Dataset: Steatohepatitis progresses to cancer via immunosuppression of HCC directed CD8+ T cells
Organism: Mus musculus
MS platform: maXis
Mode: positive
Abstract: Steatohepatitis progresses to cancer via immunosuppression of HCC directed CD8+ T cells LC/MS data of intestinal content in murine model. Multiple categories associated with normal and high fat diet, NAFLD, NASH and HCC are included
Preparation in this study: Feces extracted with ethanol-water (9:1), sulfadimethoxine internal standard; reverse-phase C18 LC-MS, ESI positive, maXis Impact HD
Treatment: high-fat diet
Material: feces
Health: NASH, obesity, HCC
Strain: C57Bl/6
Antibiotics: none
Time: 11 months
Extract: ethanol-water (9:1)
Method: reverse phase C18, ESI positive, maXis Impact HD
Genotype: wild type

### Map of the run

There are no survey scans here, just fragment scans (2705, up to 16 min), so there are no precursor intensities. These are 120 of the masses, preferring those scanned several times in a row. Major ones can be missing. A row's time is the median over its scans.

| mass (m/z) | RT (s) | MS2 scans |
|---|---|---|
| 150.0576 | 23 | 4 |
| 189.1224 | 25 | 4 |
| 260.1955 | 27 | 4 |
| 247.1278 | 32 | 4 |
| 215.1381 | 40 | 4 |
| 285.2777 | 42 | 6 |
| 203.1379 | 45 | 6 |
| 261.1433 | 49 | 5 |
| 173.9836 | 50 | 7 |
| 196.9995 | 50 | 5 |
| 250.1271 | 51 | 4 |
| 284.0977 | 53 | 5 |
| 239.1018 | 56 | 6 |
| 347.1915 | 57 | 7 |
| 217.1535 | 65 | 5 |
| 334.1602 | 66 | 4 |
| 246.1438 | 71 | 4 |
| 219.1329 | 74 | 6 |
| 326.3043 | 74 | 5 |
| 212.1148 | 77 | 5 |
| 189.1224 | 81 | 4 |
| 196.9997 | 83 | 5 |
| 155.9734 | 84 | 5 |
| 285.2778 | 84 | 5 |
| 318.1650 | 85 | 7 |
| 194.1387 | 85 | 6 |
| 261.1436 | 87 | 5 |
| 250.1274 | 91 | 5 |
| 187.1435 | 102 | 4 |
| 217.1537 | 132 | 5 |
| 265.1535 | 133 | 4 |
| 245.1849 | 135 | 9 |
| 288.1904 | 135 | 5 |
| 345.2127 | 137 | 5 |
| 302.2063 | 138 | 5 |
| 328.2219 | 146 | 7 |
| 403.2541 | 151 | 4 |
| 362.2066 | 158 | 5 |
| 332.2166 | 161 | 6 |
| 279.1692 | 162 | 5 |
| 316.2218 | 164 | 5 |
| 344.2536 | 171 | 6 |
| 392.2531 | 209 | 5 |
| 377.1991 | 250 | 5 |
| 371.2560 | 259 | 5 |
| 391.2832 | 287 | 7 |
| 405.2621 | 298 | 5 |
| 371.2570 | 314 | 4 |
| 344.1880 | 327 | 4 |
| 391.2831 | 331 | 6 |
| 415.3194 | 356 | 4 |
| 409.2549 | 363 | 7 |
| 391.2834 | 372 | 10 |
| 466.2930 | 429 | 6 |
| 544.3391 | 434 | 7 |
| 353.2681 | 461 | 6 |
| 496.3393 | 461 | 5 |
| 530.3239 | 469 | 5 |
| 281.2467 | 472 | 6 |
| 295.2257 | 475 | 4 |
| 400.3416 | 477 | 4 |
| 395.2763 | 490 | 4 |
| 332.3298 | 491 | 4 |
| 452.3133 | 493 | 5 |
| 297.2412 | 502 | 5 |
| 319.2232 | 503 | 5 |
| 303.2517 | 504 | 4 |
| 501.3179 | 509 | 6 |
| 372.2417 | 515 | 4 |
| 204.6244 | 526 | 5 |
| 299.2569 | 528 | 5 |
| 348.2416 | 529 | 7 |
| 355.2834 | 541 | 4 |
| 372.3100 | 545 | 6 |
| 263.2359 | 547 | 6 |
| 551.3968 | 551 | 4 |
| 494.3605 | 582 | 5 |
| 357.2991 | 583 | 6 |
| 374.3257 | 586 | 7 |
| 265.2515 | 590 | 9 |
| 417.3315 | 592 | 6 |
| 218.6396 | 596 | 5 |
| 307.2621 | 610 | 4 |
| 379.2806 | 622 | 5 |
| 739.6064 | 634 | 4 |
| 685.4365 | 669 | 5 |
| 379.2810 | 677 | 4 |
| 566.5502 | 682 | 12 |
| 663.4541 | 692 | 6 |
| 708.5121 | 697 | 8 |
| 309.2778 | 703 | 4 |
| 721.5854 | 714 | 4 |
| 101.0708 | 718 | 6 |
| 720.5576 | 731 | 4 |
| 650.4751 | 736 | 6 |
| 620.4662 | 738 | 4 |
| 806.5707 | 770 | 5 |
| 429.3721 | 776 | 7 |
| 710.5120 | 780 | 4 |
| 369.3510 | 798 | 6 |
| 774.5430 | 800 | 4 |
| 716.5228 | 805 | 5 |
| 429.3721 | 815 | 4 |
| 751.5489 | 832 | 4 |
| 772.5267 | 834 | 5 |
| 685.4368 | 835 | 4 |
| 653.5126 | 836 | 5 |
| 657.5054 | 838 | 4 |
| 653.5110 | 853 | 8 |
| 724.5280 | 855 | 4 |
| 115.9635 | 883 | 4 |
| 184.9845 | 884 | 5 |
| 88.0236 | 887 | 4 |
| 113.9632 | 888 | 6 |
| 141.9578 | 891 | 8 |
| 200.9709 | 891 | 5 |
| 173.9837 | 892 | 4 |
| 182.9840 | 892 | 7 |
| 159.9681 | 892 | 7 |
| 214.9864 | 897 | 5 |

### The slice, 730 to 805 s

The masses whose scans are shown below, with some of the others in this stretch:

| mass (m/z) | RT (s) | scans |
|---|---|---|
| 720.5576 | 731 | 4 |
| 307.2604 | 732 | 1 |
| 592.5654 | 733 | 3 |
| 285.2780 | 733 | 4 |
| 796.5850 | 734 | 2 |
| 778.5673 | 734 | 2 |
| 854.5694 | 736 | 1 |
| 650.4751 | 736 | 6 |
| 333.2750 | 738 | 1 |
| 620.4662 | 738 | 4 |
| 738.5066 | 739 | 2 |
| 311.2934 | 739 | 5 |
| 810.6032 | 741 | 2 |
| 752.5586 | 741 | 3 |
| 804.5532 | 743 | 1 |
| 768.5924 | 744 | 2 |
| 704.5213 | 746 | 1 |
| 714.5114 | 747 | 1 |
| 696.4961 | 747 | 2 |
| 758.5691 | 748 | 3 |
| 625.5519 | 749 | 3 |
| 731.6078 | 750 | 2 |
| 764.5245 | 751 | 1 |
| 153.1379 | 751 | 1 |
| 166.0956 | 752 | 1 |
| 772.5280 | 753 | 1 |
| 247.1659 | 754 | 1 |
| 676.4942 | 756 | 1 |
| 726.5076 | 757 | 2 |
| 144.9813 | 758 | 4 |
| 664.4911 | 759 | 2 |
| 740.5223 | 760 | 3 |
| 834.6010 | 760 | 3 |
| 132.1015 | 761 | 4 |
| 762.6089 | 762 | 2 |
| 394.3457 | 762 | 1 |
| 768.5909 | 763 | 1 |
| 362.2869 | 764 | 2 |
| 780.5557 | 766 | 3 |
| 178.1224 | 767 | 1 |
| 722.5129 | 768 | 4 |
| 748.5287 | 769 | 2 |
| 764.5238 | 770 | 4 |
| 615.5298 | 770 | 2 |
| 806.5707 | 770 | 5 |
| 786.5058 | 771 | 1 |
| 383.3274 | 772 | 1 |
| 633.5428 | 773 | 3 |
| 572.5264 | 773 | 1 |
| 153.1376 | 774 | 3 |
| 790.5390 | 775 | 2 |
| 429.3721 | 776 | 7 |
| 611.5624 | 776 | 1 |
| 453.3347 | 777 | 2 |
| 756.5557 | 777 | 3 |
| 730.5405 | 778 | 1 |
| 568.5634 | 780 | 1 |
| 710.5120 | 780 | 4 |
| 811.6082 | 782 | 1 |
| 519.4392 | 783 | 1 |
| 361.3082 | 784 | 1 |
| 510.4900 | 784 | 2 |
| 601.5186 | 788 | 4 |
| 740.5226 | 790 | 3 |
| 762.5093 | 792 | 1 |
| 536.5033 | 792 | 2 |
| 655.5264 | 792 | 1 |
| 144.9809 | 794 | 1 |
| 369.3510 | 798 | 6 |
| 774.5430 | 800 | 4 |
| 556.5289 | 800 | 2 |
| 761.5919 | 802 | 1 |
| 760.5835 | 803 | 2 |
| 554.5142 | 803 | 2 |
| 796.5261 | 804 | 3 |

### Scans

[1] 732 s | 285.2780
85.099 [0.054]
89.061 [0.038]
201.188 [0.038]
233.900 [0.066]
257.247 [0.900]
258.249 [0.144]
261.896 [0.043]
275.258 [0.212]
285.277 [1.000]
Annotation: [M+H]+ of C18H36O2; probably ethyl hexadecanoate, CCCCCCCCCCCCCCCC(=O)OCC or a near isomer. Likely class: Fatty Acyls.

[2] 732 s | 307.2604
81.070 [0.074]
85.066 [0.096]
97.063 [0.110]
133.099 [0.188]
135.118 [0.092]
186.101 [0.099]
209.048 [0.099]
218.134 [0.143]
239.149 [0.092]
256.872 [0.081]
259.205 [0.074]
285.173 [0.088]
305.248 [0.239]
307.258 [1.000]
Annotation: Elutes with scan 1, and together they fit one molecule, C18H36O2, as [M+H]+ there and [M+Na]+ here. So this ion is probably C18H36NaO2+.

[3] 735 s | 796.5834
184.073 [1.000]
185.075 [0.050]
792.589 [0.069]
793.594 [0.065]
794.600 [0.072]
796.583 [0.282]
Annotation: Ion formula C45H83NO8P+; adduct and structure open. Likely class: Glycerophospholipids.

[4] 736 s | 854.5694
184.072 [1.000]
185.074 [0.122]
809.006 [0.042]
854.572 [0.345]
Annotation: phosphatidylcholine; PC 42:10; C50H80NO8P; [M+H]+. Only the total of carbons and double bonds is known.

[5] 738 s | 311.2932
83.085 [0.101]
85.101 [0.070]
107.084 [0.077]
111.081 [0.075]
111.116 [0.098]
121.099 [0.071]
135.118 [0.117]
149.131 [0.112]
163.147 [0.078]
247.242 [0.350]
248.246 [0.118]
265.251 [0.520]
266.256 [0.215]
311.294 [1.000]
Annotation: Assigned product ions: 265.251 C18H33O+, 247.242 C18H31+, 135.118 C10H15+. Ion formula C20H39O2+; adduct and structure open. Likely class: Fatty Acyls.

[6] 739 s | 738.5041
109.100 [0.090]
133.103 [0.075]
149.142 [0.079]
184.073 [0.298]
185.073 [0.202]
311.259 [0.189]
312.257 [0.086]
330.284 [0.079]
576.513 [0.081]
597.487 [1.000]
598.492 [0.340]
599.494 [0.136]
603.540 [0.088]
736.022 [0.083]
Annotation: Peaks explained: 311.259 C19H35O3+, 184.073 C5H15NO4P+, 109.100 C8H13+. Ion formula C41H73NO8P+; adduct and structure open.

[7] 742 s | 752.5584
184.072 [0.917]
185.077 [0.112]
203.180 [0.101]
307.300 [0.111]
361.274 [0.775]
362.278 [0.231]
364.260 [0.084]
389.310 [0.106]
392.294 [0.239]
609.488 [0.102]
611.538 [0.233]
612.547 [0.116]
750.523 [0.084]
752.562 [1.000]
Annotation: Ion formula C43H79NO7P+; adduct and structure open. Likely class: Glycerophospholipids.

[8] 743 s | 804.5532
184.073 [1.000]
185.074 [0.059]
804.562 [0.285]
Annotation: Lipid: PC 38:7 (C46H78NO8P, [M+H]+).

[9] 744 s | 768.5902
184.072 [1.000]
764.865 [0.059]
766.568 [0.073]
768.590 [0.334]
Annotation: Level 3: PC O-36:4 | C44H82NO7P | [M+H]+. Sum composition; the individual chains are not resolved.

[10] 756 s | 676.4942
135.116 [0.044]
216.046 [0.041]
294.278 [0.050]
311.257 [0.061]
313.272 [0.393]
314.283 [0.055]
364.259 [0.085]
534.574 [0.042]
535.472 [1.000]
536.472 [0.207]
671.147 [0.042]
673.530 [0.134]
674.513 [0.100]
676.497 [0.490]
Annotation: Best ion formula, uncertain: C36H71NO8P+. This scan alone may not settle the call.

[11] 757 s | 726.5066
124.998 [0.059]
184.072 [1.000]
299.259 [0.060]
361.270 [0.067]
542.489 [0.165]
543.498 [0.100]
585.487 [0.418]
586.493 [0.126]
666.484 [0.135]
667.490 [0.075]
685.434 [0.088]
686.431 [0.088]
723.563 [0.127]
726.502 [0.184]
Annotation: Assigned product ions: 666.484 C38H69NO6P+, 585.487 C38H65O4+, 184.072 C5H15NO4P+. Best ion formula, uncertain: C40H73NO8P+. Likely class: Glycerophospholipids.

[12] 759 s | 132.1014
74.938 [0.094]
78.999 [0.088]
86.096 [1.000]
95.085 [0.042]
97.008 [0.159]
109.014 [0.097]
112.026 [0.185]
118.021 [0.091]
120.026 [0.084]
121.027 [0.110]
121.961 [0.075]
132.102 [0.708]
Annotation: C6H14NO2+; most likely C6H13NO2 as [M+H]+. No structure assigned.
Chance of each structure for C6H13NO2 [M+H]+:
- Leucine, CC(C)CC(N)C(=O)O, p=0.23
- Isoleucine, CCC(C)C(N)C(=O)O, p=0.05
- something else, p=0.72

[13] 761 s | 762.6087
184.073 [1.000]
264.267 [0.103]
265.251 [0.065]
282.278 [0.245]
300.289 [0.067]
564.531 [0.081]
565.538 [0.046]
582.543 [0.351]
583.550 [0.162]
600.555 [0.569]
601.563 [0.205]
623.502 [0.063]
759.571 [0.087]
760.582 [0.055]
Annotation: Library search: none. Formula: undetermined. Mass differences fit C6H10O5 to 600.555, C6H12O6 to 582.543.

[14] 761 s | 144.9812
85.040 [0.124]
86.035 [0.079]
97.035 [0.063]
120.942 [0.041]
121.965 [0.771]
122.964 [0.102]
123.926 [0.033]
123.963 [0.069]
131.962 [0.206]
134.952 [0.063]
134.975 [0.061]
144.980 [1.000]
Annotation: Reads as inorganic or metal-containing ion.

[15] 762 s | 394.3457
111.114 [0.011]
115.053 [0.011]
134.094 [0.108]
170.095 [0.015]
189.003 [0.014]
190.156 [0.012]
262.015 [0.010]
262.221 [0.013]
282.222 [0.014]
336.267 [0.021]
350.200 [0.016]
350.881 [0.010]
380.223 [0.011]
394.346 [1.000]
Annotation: Assigned ions: 336.267 C24H34N+, 282.222 C20H28N+, 170.095 C12H12N+, 115.053 C9H7+. C28H44N+; most likely C28H43N as [M+H]+. No structure assigned.

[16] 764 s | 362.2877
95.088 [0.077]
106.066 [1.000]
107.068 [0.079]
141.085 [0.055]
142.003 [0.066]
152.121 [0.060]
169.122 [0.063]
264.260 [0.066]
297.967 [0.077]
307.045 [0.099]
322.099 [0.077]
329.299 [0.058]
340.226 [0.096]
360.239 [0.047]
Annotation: Best ion formula, uncertain: C19H40NO5+. Possibly formed in the source.

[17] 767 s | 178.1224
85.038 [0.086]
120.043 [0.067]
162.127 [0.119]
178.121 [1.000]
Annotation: C11H16NO+; most likely C11H15NO as [M+H]+. No structure assigned.

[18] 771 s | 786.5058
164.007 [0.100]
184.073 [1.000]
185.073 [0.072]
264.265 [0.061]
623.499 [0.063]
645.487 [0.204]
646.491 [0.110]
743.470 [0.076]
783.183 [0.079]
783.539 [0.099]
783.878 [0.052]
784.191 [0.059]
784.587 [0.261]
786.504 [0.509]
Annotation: Fragments: 264.265 C16H35NNa+, 164.007 C2H8NNaO4P+. Best ion formula, uncertain: C43H74NNaO8P+. Likely class: Glycerophospholipids.

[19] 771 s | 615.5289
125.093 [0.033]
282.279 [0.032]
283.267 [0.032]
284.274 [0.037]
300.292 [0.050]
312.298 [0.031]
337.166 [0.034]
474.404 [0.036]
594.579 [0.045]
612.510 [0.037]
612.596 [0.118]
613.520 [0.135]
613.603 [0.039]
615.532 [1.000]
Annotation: Best ion formula, uncertain: C40H71O4+. This scan alone may not settle the call.

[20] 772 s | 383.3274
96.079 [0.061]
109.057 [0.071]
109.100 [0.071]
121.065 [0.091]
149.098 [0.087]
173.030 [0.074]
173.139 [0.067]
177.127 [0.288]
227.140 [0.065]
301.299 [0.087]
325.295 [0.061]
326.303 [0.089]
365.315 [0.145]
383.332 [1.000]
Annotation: Best ion formula, uncertain: C27H43O+. This scan alone may not settle the call.

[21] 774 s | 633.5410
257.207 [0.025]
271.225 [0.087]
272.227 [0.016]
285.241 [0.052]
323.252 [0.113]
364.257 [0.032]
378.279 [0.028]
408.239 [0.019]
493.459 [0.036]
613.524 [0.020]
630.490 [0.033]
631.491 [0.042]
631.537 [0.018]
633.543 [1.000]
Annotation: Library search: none. Formula: undetermined.

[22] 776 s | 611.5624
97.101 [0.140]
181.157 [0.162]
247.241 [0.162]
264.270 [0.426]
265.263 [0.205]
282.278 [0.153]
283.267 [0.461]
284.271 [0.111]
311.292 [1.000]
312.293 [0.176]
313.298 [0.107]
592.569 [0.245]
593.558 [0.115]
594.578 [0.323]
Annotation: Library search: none. Formula: undetermined. Low-mass fragments fit 97.101 C7H13+.

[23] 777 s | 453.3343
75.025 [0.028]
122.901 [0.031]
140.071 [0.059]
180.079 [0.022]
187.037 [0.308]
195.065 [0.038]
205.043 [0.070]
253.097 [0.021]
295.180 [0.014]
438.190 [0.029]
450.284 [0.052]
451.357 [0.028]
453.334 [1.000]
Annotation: Best ion formula, uncertain: C30H45O3+.

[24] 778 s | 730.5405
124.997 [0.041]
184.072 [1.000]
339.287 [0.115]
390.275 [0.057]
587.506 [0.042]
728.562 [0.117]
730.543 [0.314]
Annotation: Tentatively the lipid PC 32:2 (C40H76NO8P, [M+H]+). This scan alone may not settle the call.

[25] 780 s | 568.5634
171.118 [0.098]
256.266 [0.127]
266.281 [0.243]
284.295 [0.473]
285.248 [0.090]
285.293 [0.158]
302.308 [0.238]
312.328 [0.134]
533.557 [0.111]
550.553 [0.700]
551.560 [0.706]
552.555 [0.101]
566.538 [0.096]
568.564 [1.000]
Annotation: Fragment formulas: 550.553 C36H72NO2+, 284.295 C18H38NO+. Probably Cer 36:0;O2, C36H73NO3, as [M+H]+.

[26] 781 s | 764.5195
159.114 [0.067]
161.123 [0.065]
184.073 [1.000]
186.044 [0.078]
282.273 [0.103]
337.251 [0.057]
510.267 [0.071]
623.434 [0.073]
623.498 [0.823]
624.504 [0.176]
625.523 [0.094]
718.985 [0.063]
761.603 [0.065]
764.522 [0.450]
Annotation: Ion formula C43H75NO8P+; adduct and structure open.

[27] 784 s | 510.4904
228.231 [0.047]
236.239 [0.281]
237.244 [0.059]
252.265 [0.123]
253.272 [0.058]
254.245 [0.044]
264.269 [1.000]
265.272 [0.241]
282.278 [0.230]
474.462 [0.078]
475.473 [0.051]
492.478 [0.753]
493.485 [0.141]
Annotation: Fragments: 492.478 C32H62NO2+, 474.462 C32H60NO+, 282.278 C18H36NO+, 264.269 C18H34N+. Tentatively the lipid Cer 32:1;O2 (C32H63NO3, [M+H]+).

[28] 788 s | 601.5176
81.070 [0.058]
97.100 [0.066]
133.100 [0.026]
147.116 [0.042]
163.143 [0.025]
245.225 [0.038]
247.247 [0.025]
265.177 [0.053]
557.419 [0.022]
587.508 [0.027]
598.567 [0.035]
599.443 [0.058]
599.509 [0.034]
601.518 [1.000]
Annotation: Assigned ions: 97.100 C7H13+, 81.070 C6H9+. Best ion formula, uncertain: C39H69O4+.

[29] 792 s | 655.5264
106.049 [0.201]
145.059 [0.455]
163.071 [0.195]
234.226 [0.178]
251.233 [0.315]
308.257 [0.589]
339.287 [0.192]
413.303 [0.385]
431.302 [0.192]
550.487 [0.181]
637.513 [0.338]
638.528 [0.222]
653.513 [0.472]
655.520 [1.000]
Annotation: Ion formula C37H71N2O7+; adduct and structure open. This scan alone may not settle the call.

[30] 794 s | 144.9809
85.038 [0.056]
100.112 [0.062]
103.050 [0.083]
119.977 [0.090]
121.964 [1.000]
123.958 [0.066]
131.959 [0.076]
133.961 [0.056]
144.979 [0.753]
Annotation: Reads as inorganic or metal-containing ion.

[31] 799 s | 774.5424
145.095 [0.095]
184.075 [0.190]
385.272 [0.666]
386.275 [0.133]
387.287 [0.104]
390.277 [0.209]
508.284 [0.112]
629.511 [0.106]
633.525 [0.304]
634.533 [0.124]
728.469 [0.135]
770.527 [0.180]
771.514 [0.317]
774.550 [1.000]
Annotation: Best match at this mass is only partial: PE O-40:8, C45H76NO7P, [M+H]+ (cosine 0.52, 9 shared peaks). Formula: undetermined. Mass differences fit C2H8NO4P to 633.525.

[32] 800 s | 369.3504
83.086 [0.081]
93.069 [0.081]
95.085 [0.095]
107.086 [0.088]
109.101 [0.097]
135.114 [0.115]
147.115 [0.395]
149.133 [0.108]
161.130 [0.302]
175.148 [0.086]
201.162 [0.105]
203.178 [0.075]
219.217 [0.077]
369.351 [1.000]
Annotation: Assigned ions: 201.162 C15H21+, 109.101 C8H13+. Ion formula C27H45+; adduct and structure open.

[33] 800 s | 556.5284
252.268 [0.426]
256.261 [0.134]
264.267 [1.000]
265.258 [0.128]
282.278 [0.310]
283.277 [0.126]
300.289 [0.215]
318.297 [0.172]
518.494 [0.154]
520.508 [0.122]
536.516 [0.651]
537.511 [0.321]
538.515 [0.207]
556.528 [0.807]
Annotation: Peaks explained: 538.515 C34H68NO3+, 318.297 C18H40NO3+, 300.289 C18H38NO2+, 282.278 C18H36NO+, 264.267 C18H34N+, 252.268 C17H34N+. Tentatively the lipid Cer 34:0;O3 (C34H69NO4, [M+H]+).

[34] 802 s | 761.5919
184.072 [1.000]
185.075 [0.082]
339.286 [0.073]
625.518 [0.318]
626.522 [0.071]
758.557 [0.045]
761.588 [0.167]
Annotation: Probably PC 34:1, C42H82NO8P, as [M+H]+. What was isolated is the M+1 isotope of that ion.

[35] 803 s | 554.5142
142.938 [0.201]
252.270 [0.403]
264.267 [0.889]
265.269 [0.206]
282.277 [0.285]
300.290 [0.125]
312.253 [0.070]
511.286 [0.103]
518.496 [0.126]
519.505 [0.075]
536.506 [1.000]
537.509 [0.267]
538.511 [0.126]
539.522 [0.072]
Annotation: Peaks explained: 536.506 C34H66NO3+, 282.277 C18H36NO+, 264.267 C18H34N+. Probably Cer 34:1;O3, C34H67NO4, as [M+H]+.

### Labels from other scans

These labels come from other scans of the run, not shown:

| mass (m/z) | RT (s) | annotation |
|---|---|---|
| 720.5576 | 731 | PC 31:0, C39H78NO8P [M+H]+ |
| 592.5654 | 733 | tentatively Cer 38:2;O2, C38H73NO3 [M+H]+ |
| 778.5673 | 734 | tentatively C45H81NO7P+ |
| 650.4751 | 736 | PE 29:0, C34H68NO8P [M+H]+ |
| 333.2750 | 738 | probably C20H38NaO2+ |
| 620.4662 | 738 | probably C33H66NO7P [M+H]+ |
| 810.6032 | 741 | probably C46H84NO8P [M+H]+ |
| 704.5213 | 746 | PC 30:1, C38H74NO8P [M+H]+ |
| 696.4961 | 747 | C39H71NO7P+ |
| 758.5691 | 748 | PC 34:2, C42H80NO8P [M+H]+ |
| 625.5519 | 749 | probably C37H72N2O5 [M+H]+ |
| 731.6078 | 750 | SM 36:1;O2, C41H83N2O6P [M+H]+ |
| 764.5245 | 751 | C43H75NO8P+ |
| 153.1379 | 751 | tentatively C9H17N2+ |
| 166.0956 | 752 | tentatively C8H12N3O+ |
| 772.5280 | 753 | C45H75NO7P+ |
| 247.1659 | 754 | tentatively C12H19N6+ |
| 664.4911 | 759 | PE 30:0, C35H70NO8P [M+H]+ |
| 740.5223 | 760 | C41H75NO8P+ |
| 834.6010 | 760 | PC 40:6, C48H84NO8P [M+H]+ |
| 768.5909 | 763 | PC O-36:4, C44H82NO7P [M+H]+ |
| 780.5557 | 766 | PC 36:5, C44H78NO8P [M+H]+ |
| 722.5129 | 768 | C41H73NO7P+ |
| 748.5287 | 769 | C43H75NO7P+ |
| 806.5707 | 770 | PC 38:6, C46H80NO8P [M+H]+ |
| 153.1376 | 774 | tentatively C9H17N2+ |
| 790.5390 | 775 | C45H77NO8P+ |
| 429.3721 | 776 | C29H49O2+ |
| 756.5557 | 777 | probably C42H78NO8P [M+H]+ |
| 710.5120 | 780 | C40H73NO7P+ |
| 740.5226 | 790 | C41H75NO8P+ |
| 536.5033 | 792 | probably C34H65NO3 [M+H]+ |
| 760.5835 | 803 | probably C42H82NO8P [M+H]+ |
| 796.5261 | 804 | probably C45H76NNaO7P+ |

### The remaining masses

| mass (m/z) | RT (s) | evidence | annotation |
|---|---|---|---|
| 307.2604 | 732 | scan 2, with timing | probably [M+Na]+ of the molecule that gives 285.2780 (likely ethyl hexadecanoate or an isomer) |
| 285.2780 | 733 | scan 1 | likely ethyl hexadecanoate or an isomer, C18H36O2 [M+H]+ |
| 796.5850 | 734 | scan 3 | C45H83NO8P+ |
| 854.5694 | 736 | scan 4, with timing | PC 42:10, C50H80NO8P [M+H]+, though it may just be [M+2Na-H]+ of the molecule that gives 810.6032 (C46H84NO8P) |
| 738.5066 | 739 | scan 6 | C41H73NO8P+ |
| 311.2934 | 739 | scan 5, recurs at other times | C20H39O2+ (perhaps background, or a peak's tail) |
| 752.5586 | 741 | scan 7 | C43H79NO7P+ |
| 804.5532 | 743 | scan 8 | PC 38:7, C46H78NO8P [M+H]+ |
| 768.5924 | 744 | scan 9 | PC O-36:4, C44H82NO7P [M+H]+ |
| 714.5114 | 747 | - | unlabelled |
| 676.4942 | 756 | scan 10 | tentatively C36H71NO8P+ |
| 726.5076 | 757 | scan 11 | tentatively C40H73NO8P+ |
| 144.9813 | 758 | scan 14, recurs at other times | probably an inorganic or metal-containing ion (perhaps background, or a peak's tail) |
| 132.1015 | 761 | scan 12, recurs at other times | probably C6H13NO2 [M+H]+ (perhaps background, or a peak's tail) |
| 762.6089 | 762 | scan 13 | unlabelled |
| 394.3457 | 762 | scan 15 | probably C28H43N [M+H]+ |
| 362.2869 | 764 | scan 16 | tentatively C19H40NO5+ |
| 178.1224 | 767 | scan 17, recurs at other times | probably C11H15NO [M+H]+ (perhaps background, or a peak's tail) |
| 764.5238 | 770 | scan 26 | probably C43H75NO8P+ |
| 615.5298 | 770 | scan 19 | tentatively C40H71O4+ |
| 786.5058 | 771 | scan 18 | tentatively C43H74NNaO8P+ |
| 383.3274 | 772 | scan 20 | tentatively C27H43O+ |
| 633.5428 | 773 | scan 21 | unlabelled |
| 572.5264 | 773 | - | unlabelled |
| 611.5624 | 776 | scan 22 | unlabelled |
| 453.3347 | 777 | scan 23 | tentatively C30H45O3+ |
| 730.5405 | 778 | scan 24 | tentatively PC 32:2, C40H76NO8P [M+H]+ |
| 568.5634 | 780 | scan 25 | likely Cer 36:0;O2, C36H73NO3 [M+H]+ |
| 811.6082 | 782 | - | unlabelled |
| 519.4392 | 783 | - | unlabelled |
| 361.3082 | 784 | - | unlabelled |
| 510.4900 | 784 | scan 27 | tentatively Cer 32:1;O2, C32H63NO3 [M+H]+ |
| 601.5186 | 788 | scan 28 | tentatively C39H69O4+ |
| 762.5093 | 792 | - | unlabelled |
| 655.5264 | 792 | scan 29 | probably C37H71N2O7+ |
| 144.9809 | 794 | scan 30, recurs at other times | probably an inorganic or metal-containing ion (perhaps background, or a peak's tail) |
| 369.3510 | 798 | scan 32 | probably C27H45+ |
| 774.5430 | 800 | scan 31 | unlabelled |
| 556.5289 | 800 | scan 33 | tentatively Cer 34:0;O3, C34H69NO4 [M+H]+ |
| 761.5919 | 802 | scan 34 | perhaps an isotope peak of C42H83NO8P+ |
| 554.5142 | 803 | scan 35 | likely Cer 34:1;O3, C34H67NO4 [M+H]+ |

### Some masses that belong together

- At 733 s, 2 masses probably come from one molecule, likely ethyl hexadecanoate or an isomer (C18H36O2): 285.2780 [M+H]+ and 307.2604 [M+Na]+.